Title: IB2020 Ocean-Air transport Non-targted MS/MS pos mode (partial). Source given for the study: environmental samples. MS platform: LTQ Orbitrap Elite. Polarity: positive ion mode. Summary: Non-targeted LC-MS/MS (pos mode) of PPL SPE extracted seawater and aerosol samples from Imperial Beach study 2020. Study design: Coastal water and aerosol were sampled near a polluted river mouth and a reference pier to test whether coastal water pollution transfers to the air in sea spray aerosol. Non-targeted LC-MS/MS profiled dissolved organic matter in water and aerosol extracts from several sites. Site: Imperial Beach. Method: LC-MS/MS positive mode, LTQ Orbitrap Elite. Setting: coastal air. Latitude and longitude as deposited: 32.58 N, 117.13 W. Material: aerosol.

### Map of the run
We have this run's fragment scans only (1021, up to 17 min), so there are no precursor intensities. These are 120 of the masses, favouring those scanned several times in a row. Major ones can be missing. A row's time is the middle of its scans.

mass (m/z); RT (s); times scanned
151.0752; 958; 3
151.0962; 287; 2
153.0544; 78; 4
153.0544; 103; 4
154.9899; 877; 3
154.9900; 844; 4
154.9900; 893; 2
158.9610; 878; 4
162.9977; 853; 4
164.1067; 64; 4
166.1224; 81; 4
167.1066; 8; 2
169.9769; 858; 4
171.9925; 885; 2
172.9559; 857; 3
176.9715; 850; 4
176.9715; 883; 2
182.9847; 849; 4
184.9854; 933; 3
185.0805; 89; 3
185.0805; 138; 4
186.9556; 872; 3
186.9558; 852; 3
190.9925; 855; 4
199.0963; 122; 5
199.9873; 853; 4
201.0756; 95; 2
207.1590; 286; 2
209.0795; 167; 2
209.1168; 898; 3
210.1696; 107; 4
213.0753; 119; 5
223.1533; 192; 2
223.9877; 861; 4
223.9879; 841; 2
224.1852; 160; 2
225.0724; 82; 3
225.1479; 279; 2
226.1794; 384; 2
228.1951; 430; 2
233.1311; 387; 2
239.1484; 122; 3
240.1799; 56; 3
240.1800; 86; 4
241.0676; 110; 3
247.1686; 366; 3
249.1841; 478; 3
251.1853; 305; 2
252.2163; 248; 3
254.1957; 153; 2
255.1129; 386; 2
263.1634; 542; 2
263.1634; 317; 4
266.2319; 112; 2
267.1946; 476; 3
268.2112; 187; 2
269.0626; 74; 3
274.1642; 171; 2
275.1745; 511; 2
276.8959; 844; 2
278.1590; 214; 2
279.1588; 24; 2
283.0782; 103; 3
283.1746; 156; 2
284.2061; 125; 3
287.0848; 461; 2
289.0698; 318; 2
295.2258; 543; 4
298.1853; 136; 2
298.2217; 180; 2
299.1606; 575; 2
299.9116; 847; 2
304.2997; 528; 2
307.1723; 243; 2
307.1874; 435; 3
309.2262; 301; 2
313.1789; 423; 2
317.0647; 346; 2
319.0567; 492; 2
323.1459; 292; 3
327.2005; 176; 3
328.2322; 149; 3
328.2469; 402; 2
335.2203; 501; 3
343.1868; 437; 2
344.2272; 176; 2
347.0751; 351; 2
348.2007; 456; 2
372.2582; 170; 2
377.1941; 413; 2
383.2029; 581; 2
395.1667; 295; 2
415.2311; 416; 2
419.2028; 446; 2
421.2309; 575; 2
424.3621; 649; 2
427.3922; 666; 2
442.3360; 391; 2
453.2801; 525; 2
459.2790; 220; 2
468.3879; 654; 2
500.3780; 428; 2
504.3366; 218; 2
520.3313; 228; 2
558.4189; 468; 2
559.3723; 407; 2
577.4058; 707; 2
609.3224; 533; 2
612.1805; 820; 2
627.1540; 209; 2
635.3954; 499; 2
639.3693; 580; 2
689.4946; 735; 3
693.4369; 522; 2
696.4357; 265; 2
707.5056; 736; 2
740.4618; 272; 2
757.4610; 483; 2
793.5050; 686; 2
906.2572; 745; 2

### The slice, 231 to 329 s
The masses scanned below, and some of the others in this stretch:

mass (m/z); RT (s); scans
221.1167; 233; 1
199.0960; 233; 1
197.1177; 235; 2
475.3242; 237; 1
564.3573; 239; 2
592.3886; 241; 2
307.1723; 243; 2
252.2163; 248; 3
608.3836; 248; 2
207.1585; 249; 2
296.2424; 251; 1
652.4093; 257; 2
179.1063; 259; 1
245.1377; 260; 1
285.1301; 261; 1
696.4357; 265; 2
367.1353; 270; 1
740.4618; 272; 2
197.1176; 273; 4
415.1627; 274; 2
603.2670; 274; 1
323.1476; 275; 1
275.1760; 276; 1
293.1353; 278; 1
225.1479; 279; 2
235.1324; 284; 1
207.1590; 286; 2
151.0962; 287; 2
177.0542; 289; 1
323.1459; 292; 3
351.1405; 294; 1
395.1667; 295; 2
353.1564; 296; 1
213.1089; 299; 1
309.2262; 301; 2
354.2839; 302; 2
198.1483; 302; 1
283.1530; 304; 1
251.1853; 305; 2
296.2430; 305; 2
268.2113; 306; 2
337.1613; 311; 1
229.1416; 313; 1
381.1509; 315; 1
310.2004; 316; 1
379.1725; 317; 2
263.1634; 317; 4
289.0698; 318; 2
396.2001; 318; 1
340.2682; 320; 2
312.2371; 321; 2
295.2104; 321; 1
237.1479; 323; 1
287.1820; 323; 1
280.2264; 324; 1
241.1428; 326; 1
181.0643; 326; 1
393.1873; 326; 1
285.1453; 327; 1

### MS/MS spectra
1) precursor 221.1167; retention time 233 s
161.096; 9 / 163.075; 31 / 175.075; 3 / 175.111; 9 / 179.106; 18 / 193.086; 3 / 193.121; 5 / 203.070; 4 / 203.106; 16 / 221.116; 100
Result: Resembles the [M+H-H2O]+ spectrum of Gamma-CEHC (Cc1c(O)cc2c(c1C)OC(C)(CCC(=O)O)CC2, m/z 247.1329); the precursor differs by -C2H2. (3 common, 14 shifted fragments) That gives C13H17O3+. The formula is firmer than the structure.
Fragment ions:
m/z 221.116 C13H17O3+ precursor
m/z 203.106 C13H15O2+ (H2O lost)
m/z 193.121 C12H17O2+ (CO lost)
m/z 193.086 C11H13O3+ (C2H4 lost)
m/z 179.106 C11H15O2+ (C2H2O lost)
m/z 175.111 C12H15O+ (CH2O2 lost)
m/z 175.075 C11H11O2+ (C2H6O lost)
m/z 163.075 C10H11O2+ (C3H6O lost)
m/z 161.096 C11H13O+ (C2H4O2 lost)

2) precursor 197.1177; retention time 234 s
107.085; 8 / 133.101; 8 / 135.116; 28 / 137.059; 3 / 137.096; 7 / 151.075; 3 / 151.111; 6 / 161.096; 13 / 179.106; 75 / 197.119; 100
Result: Precursor loses H2O to 179.106, 2 H2O to 161.096, CH2O2 + H2O to 133.101. Low-mass fragments fit 151.111 C10H15O+, 137.096 C9H13O+, 135.116 C10H15+, 133.101 C10H13+, 107.085 C8H11+. Formula: undetermined. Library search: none.

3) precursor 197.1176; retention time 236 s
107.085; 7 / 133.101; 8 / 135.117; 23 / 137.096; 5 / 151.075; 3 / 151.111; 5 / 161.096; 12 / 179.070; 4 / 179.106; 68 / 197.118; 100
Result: Precursor loses H2O to 179.106, 2 H2O to 161.096, CH2O2 + H2O to 133.101. Low-mass fragments fit 151.111 C10H15O+, 137.096 C9H13O+, 135.117 C10H15+, 133.101 C10H13+, 107.085 C8H11+. Formula: undetermined. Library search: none.

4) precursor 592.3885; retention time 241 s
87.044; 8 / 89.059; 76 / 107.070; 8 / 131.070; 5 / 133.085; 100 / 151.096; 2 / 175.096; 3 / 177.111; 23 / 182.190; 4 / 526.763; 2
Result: C26H58NO13+; most likely C26H54O13 as [M+NH4]+. No structure assigned.
Chance of each structure for C26H54O13 [M+NH4]+:
CCOCCOCCOCCOCCOCCOCCOCCOCCOCCOCCOCCOCCO: 0.43
OCCOCCOCCOCCOCCOCCCCOCCOCCOCCOCCOCCOCCO: 0.05
not listed: 0.52
Fragment ions:
m/z 177.111 C8H17O4+
m/z 133.085 C6H13O3+
m/z 131.070 C6H11O3+
m/z 107.070 C4H11O3+
m/z 89.059 C4H9O2+
m/z 87.044 C4H7O2+

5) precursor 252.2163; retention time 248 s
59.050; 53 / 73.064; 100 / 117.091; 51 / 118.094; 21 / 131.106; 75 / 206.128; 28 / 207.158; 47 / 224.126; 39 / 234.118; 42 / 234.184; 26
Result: Ion formula probably C12H30NO4+.
Fragment ions:
m/z 207.158 C10H23O4+ (C2H7N lost)
m/z 131.106 C7H15O2+
m/z 117.091 C6H13O2+
m/z 73.064 C4H9O+
m/z 59.050 C3H7O+

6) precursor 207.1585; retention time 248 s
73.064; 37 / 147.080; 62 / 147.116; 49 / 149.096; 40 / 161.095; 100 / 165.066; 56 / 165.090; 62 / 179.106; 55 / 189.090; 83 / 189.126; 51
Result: The ion is C10H23O4+. This scan alone may not settle the call.

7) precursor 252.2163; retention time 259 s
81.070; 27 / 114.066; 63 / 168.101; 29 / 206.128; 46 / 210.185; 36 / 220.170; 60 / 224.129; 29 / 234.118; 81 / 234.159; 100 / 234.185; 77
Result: Ion formula probably C12H30NO4+. This scan alone may not settle the call.

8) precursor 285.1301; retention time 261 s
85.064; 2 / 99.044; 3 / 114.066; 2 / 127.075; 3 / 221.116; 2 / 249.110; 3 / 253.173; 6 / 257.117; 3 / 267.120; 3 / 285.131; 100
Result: Ion formula probably C12H22NaO6+. This spectrum alone may not be enough to confirm it.
Fragment ions:
m/z 285.131 C12H22NaO6+ precursor
m/z 127.075 C7H11O2+
m/z 99.044 C5H7O2+
m/z 85.064 C5H9O+

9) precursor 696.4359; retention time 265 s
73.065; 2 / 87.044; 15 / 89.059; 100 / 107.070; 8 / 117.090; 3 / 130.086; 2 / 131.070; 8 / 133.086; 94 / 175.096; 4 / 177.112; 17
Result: [M+NH4]+ of C30H62O16, probably HO-PEG15-OH, OCCOCCOCCOCCOCCOCCOCCOCCOCCOCCOCCOCCOCCOCCOCCO. Class: Organooxygen compounds.
Chance of each structure for C30H62O16 [M+NH4]+:
HO-PEG15-OH, OCCOCCOCCOCCOCCOCCOCCOCCOCCOCCOCCOCCOCCOCCOCCO: 0.89
not listed: 0.11
Fragment ions:
m/z 177.112 C8H17O4+
m/z 133.086 C6H13O3+
m/z 131.070 C6H11O3+
m/z 107.070 C4H11O3+
m/z 89.059 C4H9O2+
m/z 87.044 C4H7O2+

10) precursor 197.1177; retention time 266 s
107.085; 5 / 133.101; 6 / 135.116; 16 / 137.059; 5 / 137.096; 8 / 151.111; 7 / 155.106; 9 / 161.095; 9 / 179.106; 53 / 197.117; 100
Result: Precursor loses H2O to 179.106, C2H2O to 155.106, CH2O2 to 151.111, C2H4O2 to 137.096. Low-mass fragments fit 155.106 C9H15O2+, 151.111 C10H15O+, 137.096 C9H13O+, 135.116 C10H15+, 133.101 C10H13+, 107.085 C8H11+. Formula: undetermined. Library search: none.

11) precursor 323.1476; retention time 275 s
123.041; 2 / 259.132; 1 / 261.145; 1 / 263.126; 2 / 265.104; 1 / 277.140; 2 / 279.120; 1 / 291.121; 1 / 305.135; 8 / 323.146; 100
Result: Ion formula probably C17H23O6+.

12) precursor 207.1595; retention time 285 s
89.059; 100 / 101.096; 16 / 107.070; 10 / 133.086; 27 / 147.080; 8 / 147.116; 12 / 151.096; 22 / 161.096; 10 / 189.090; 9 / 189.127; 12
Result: Precursor loses C4H8 to 151.096. Low-mass fragments fit 151.096 C6H15O4+, 147.116 C11H15+, 133.086 C6H13O3+, 107.070 C4H11O3+, 101.096 C6H13O+, 89.059 C4H9O2+. Often a marker: 133.086 (polyethylene glycol unit), 89.059 (polyethylene glycol unit); isomers are possible. Formula: undetermined. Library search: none.

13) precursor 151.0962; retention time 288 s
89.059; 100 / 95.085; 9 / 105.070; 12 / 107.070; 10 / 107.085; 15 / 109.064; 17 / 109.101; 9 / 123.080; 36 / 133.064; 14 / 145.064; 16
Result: [M+H]+ of C6H14O4; a weak lead is Triethylene glycol, OCCOCCOCCO or something close to it.
Chance of each structure for C6H14O4 [M+H]+:
Triethylene glycol, OCCOCCOCCO: 0.48
not listed: 0.52
Fragment ions:
m/z 107.070 C4H11O3+ (C2H4O lost)
m/z 89.059 C4H9O2+ (C2H6O2 lost)

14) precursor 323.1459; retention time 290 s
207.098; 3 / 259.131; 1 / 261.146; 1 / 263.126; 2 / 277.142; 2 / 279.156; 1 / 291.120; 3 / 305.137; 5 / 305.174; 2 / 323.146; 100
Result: Ion formula probably C15H24NaO6+. This scan alone may not settle the call.

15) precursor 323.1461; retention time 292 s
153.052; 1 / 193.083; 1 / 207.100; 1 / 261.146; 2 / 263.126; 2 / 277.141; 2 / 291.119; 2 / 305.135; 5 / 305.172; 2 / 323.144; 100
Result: Ion formula probably C15H24NaO6+. This scan alone may not settle the call.
Fragment ions:
m/z 323.144 C15H24NaO6+ precursor
m/z 305.135 C15H22NaO5+ (H2O lost)
m/z 291.119 C14H20NaO5+ (CH4O lost)
m/z 263.126 C15H19O4+
m/z 261.146 C14H22NaO3+ (CH2O3 lost)
m/z 193.083 C9H14NaO3+
m/z 153.052 C6H10NaO3+

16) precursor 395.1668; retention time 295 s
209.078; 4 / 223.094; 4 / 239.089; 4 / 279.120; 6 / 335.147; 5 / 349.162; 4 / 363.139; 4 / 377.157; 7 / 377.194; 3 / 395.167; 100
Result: Ion formula probably C18H28NaO8+.
Fragment ions:
m/z 395.167 C18H28NaO8+ precursor
m/z 377.157 C18H26NaO7+ (H2O lost)
m/z 363.139 C17H24NaO7+ (CH4O lost)
m/z 335.147 C18H23O6+
m/z 279.120 C13H20NaO5+
m/z 209.078 C9H14NaO4+

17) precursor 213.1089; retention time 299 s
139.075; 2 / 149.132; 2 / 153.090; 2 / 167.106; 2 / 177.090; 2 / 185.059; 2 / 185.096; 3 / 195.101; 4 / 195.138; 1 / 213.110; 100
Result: Formula: undetermined. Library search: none.

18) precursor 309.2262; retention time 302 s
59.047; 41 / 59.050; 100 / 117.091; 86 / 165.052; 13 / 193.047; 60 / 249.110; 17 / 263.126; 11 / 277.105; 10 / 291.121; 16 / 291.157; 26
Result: Ion formula probably C15H33O6+.

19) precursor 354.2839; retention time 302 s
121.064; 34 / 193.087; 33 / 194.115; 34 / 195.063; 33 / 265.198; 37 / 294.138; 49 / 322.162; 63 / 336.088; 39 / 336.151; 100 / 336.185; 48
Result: The ion is C17H40NO6+. This scan alone may not settle the call.

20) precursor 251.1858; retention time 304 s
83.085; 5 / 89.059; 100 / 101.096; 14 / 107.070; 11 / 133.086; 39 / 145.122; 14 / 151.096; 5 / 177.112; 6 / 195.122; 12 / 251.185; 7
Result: Precursor loses C4H8 to 195.122. Low-mass fragments fit 151.096 C6H15O4+, 145.122 C8H17O2+, 133.086 C6H13O3+, 107.070 C4H11O3+, 101.096 C6H13O+, 89.059 C4H9O2+. Often a marker: 133.086 (polyethylene glycol unit), 89.059 (polyethylene glycol unit); isomers are possible. Formula: undetermined. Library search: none.

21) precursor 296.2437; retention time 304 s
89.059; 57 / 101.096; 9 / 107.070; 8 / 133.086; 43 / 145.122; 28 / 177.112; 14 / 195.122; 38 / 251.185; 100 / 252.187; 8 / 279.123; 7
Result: Low-mass fragments fit 107.070 C4H11O3+, 89.059 C4H9O2+. Often a marker: 89.059 (polyethylene glycol unit); isomers are possible. Formula: undetermined. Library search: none.

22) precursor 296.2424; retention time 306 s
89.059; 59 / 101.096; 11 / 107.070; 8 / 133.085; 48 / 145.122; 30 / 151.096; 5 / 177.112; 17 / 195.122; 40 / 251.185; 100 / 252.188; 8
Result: C14H34NO5+; most likely C14H30O5 as [M+NH4]+. No structure assigned.
Chance of each structure for C14H30O5 [M+NH4]+:
1-[2-[2-[2-(2-ethoxyethoxy)ethoxy]ethoxy]ethoxy]butane, CCCCOCCOCCOCCOCCOCC: 0.36
not listed: 0.64
Fragment ions:
m/z 251.185 C12H27O5+ (C2H7N lost)
m/z 195.122 C8H19O5+
m/z 151.096 C6H15O4+
m/z 145.122 C8H17O2+
m/z 133.085 C6H13O3+
m/z 107.070 C4H11O3+
m/z 101.096 C6H13O+
m/z 89.059 C4H9O2+

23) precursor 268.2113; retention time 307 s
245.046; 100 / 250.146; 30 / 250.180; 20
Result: Ion formula probably C12H30NO5+. Another ion of the same compound would help confirm this.

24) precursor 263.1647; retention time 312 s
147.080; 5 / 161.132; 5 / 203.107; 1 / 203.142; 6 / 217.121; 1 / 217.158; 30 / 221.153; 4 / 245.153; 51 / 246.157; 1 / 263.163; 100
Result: Precursor loses H2O to 245.153, CH2O2 to 217.158, C2H4O2 to 203.142. Low-mass fragments fit 161.132 C12H17+. Formula: undetermined. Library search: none.

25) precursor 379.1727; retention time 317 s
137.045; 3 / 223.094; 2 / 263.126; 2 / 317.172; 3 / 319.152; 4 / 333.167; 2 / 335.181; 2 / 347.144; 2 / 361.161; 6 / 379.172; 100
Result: The ion is C20H27O7+. This scan alone may not settle the call.

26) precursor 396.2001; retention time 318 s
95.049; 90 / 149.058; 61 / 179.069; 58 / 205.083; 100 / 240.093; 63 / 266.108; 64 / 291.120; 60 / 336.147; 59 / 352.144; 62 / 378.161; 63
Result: Ion formula probably C20H30NO7+. Another ion of the same compound would help confirm this.

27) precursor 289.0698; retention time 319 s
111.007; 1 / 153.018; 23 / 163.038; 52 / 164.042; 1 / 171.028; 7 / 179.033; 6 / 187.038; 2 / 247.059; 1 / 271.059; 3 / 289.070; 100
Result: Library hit: Eriodictyol; C15H12O6; [M+H]+; O=C1CC(c2ccc(O)c(O)c2)Oc2cc(O)cc(O)c21. Alternative with the same formula: 3-(3,4-Dihydroxyphenyl)-1-(2,4,6-trihydroxyphenyl)prop-2-en-1-one (O=C(C=Cc1ccc(O)c(O)c1)c1c(O)cc(O)cc1O).
Fragment ions:
m/z 289.070 C15H13O6+ precursor
m/z 271.059 C15H11O5+ (H2O lost)
m/z 187.038 C11H7O3+
m/z 179.033 C9H7O4+
m/z 163.038 C9H7O3+
m/z 153.018 C7H5O4+
m/z 111.007 C5H3O3+

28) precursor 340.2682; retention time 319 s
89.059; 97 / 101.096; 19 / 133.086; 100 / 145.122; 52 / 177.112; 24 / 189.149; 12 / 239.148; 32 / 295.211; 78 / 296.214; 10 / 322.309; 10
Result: C16H38NO6+; most likely C16H34O6 as [M+NH4]+. No structure assigned.
Chance of each structure for C16H34O6 [M+NH4]+:
CCCCOCCOCCOCCOCCOCCOCC: 0.08
2-[2-[2-[2-(2-hexoxyethoxy)ethoxy]ethoxy]ethoxy]ethanol, CCCCCCOCCOCCOCCOCCOCCO: 0.08
not listed: 0.84
Fragment ions:
m/z 295.211 C14H31O6+ (C2H7N lost)
m/z 239.148 C10H23O6+
m/z 177.112 C8H17O4+
m/z 145.122 C8H17O2+
m/z 133.086 C6H13O3+
m/z 101.096 C6H13O+
m/z 89.059 C4H9O2+

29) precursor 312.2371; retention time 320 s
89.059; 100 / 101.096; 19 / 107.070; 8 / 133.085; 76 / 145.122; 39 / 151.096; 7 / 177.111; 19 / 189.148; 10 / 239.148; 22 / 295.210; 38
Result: [M+NH4]+ of C14H30O6, probably 2-[2-[2-[2-(2-butoxyethoxy)ethoxy]ethoxy]ethoxy]ethanol, CCCCOCCOCCOCCOCCOCCO. Class: Organooxygen compounds.
Chance of each structure for C14H30O6 [M+NH4]+:
2-[2-[2-[2-(2-butoxyethoxy)ethoxy]ethoxy]ethoxy]ethanol, CCCCOCCOCCOCCOCCOCCO: 0.73
not listed: 0.27
Fragment ions:
m/z 295.210 C14H31O6+ (NH3 lost)
m/z 239.148 C10H23O6+ (C4H11N lost)
m/z 151.096 C6H15O4+
m/z 145.122 C8H17O2+
m/z 133.085 C6H13O3+
m/z 107.070 C4H11O3+
m/z 101.096 C6H13O+
m/z 89.059 C4H9O2+

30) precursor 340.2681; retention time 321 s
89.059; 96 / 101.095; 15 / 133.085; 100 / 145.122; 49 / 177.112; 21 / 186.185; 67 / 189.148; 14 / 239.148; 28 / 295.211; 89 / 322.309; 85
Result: The ion is C16H38NO6+. This scan alone may not settle the call.
Fragment ions:
m/z 295.211 C14H31O6+ (C2H7N lost)
m/z 239.148 C10H23O6+
m/z 186.185 C11H24NO+
m/z 177.112 C8H17O4+
m/z 145.122 C8H17O2+
m/z 133.085 C6H13O3+
m/z 101.095 C6H13O+
m/z 89.059 C4H9O2+

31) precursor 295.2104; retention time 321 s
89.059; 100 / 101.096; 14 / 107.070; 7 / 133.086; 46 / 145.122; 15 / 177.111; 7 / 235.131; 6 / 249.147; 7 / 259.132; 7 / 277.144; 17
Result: Appears at about the same time as scan 29, and the two masses fit one molecule, C14H30O6, as [M+NH4]+ there and [M+H]+ here. That would make the ion C14H31O6+.
Fragment ions:
m/z 177.111 C8H17O4+
m/z 145.122 C8H17O2+
m/z 133.086 C6H13O3+
m/z 107.070 C4H11O3+
m/z 101.096 C6H13O+
m/z 89.059 C4H9O2+

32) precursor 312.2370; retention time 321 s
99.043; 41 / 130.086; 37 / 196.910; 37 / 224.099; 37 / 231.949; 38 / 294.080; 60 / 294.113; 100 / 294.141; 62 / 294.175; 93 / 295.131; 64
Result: The ion is C14H34NO6+. This scan alone may not settle the call.

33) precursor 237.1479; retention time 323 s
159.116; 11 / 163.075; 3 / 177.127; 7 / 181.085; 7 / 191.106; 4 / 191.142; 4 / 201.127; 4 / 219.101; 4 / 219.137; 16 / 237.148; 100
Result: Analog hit: Zerumbone epoxide | CC1=CCCC2(C)OC2CC(C)(C)C=CC1=O | [M+H]+ | delta +1.9793 | +O -CH2. (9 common, 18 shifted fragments) Ion C14H21O3+, neutral C14H20O3. Treat the relationship as a lead only.
Fragment ions:
m/z 237.148 C14H21O3+ precursor
m/z 219.137 C14H19O2+ (H2O lost)
m/z 201.127 C14H17O+ (2 H2O lost)
m/z 191.142 C13H19O+ (CH2O2 lost)
m/z 191.106 C12H15O2+ (C2H6O lost)
m/z 181.085 C10H13O3+ (C4H8 lost)
m/z 177.127 C12H17O+ (C2H4O2 lost)
m/z 163.075 C10H11O2+ (C4H10O lost)
m/z 159.116 C12H15+ (C2H6O3 lost)

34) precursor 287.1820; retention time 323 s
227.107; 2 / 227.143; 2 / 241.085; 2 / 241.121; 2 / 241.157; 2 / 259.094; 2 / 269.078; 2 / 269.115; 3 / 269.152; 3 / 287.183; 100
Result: Formula: undetermined. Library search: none.

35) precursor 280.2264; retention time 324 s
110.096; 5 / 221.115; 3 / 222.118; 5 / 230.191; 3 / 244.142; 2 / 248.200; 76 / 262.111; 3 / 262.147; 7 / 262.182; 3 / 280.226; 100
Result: Ion formula probably C17H30NO2+. This scan alone may not settle the call.
Fragment ions:
m/z 280.226 C17H30NO2+ precursor
m/z 248.200 C16H26NO+ (CH4O lost)
m/z 110.096 C7H12N+

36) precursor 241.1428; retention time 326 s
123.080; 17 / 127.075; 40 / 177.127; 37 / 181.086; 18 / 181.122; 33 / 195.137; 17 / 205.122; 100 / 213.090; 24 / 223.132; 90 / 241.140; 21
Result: C13H21O4+; most likely C13H20O4 as [M+H]+. No structure assigned.
Fragment ions:
m/z 241.140 C13H21O4+ precursor
m/z 223.132 C13H19O3+ (H2O lost)
m/z 205.122 C13H17O2+ (2 H2O lost)
m/z 195.137 C12H19O2+ (CH2O2 lost)
m/z 181.122 C11H17O2+ (C2H4O2 lost)
m/z 181.086 C10H13O3+ (C3H8O lost)
m/z 177.127 C12H17O+ (CH2O2 + H2O lost)
m/z 127.075 C7H11O2+
m/z 123.080 C8H11O+

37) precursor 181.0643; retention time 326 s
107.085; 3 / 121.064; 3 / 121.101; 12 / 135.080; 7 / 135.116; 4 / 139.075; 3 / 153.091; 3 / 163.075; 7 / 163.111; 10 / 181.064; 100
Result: Ion formula probably C13H9O+. May be an in-source fragment.

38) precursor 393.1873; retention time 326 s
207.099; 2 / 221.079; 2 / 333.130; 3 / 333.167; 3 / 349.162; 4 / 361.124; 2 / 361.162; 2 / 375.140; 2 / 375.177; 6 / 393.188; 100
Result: Ion formula probably C19H30NaO7+.
Fragment ions:
m/z 393.188 C19H30NaO7+ precursor
m/z 375.177 C19H28NaO6+ (H2O lost)
m/z 333.167 C19H25O5+
m/z 333.130 C16H22NaO6+ (C3H8O lost)
m/z 207.099 C10H16NaO3+

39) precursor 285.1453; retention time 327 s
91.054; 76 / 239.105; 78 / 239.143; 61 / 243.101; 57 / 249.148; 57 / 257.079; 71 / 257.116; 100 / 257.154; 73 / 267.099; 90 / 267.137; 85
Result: Ion formula probably C16H22NaO3+. This scan alone may not settle the call.

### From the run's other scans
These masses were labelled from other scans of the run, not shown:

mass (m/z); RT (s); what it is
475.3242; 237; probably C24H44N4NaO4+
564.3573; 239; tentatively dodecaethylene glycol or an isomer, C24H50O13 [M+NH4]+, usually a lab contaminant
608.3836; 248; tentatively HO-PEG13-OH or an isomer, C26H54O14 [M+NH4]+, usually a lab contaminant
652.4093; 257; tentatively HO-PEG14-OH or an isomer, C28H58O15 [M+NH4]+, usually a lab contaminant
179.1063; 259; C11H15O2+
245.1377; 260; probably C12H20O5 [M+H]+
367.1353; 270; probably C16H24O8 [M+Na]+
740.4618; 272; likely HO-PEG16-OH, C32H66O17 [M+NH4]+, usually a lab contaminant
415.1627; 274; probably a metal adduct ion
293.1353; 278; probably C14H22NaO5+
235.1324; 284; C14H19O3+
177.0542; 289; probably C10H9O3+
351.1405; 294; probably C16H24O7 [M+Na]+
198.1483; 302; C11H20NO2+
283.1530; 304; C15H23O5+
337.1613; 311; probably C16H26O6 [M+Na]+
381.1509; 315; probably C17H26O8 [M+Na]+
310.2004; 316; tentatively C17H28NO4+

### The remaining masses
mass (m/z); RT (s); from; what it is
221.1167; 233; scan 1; C13H17O3+
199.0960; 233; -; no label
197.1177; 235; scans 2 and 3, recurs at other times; no label (perhaps background, or a peak's tail)
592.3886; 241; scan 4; probably C26H54O13 [M+NH4]+, in a PEG-type series, so probably a contaminant
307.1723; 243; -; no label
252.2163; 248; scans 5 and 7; tentatively C12H30NO4+
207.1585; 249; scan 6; probably C10H23O4+
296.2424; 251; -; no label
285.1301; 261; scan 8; tentatively C12H22NaO6+
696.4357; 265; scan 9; likely HO-PEG15-OH, C30H62O16 [M+NH4]+, usually a lab contaminant
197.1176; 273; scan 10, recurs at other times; no label (perhaps background, or a peak's tail)
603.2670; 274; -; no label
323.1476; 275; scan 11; tentatively C17H23O6+
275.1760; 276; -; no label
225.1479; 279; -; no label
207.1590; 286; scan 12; no label
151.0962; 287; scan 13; tentatively Triethylene glycol or an isomer, C6H14O4 [M+H]+, usually a lab contaminant
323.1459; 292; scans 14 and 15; tentatively C15H24NaO6+
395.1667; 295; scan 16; tentatively C18H28NaO8+
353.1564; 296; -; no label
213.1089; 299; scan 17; no label
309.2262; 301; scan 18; tentatively C15H33O6+
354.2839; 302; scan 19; probably C17H40NO6+
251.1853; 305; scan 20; no label
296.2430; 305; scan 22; probably C14H30O5 [M+NH4]+
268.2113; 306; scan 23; tentatively C12H30NO5+
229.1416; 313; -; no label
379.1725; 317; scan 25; probably C20H27O7+
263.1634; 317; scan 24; no label
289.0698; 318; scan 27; putatively Eriodictyol or an isomer, C15H12O6 [M+H]+
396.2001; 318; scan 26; tentatively C20H30NO7+
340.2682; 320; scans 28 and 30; probably C16H34O6 [M+NH4]+
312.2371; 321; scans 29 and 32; likely 2-[2-[2-[2-(2-butoxyethoxy)ethoxy]ethoxy]ethoxy]ethanol, C14H30O6 [M+NH4]+, usually a lab contaminant
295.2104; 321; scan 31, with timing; probably [M+H]+ of the molecule that gives 312.2371 (C14H30O6), usually a lab contaminant
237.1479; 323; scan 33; probably C14H20O3 [M+H]+
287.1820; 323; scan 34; no label
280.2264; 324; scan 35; tentatively C17H30NO2+
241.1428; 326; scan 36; probably C13H20O4 [M+H]+
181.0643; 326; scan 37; tentatively C13H9O+
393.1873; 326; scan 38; tentatively C19H30NaO7+
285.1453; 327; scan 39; tentatively C16H22NaO3+

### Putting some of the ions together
- At 321 s, 2 masses probably come from one molecule, likely 2-[2-[2-[2-(2-butoxyethoxy)ethoxy]ethoxy]ethoxy]ethanol (C14H30O6), usually a lab contaminant: 312.2371 [M+NH4]+ and 295.2104 [M+H]+.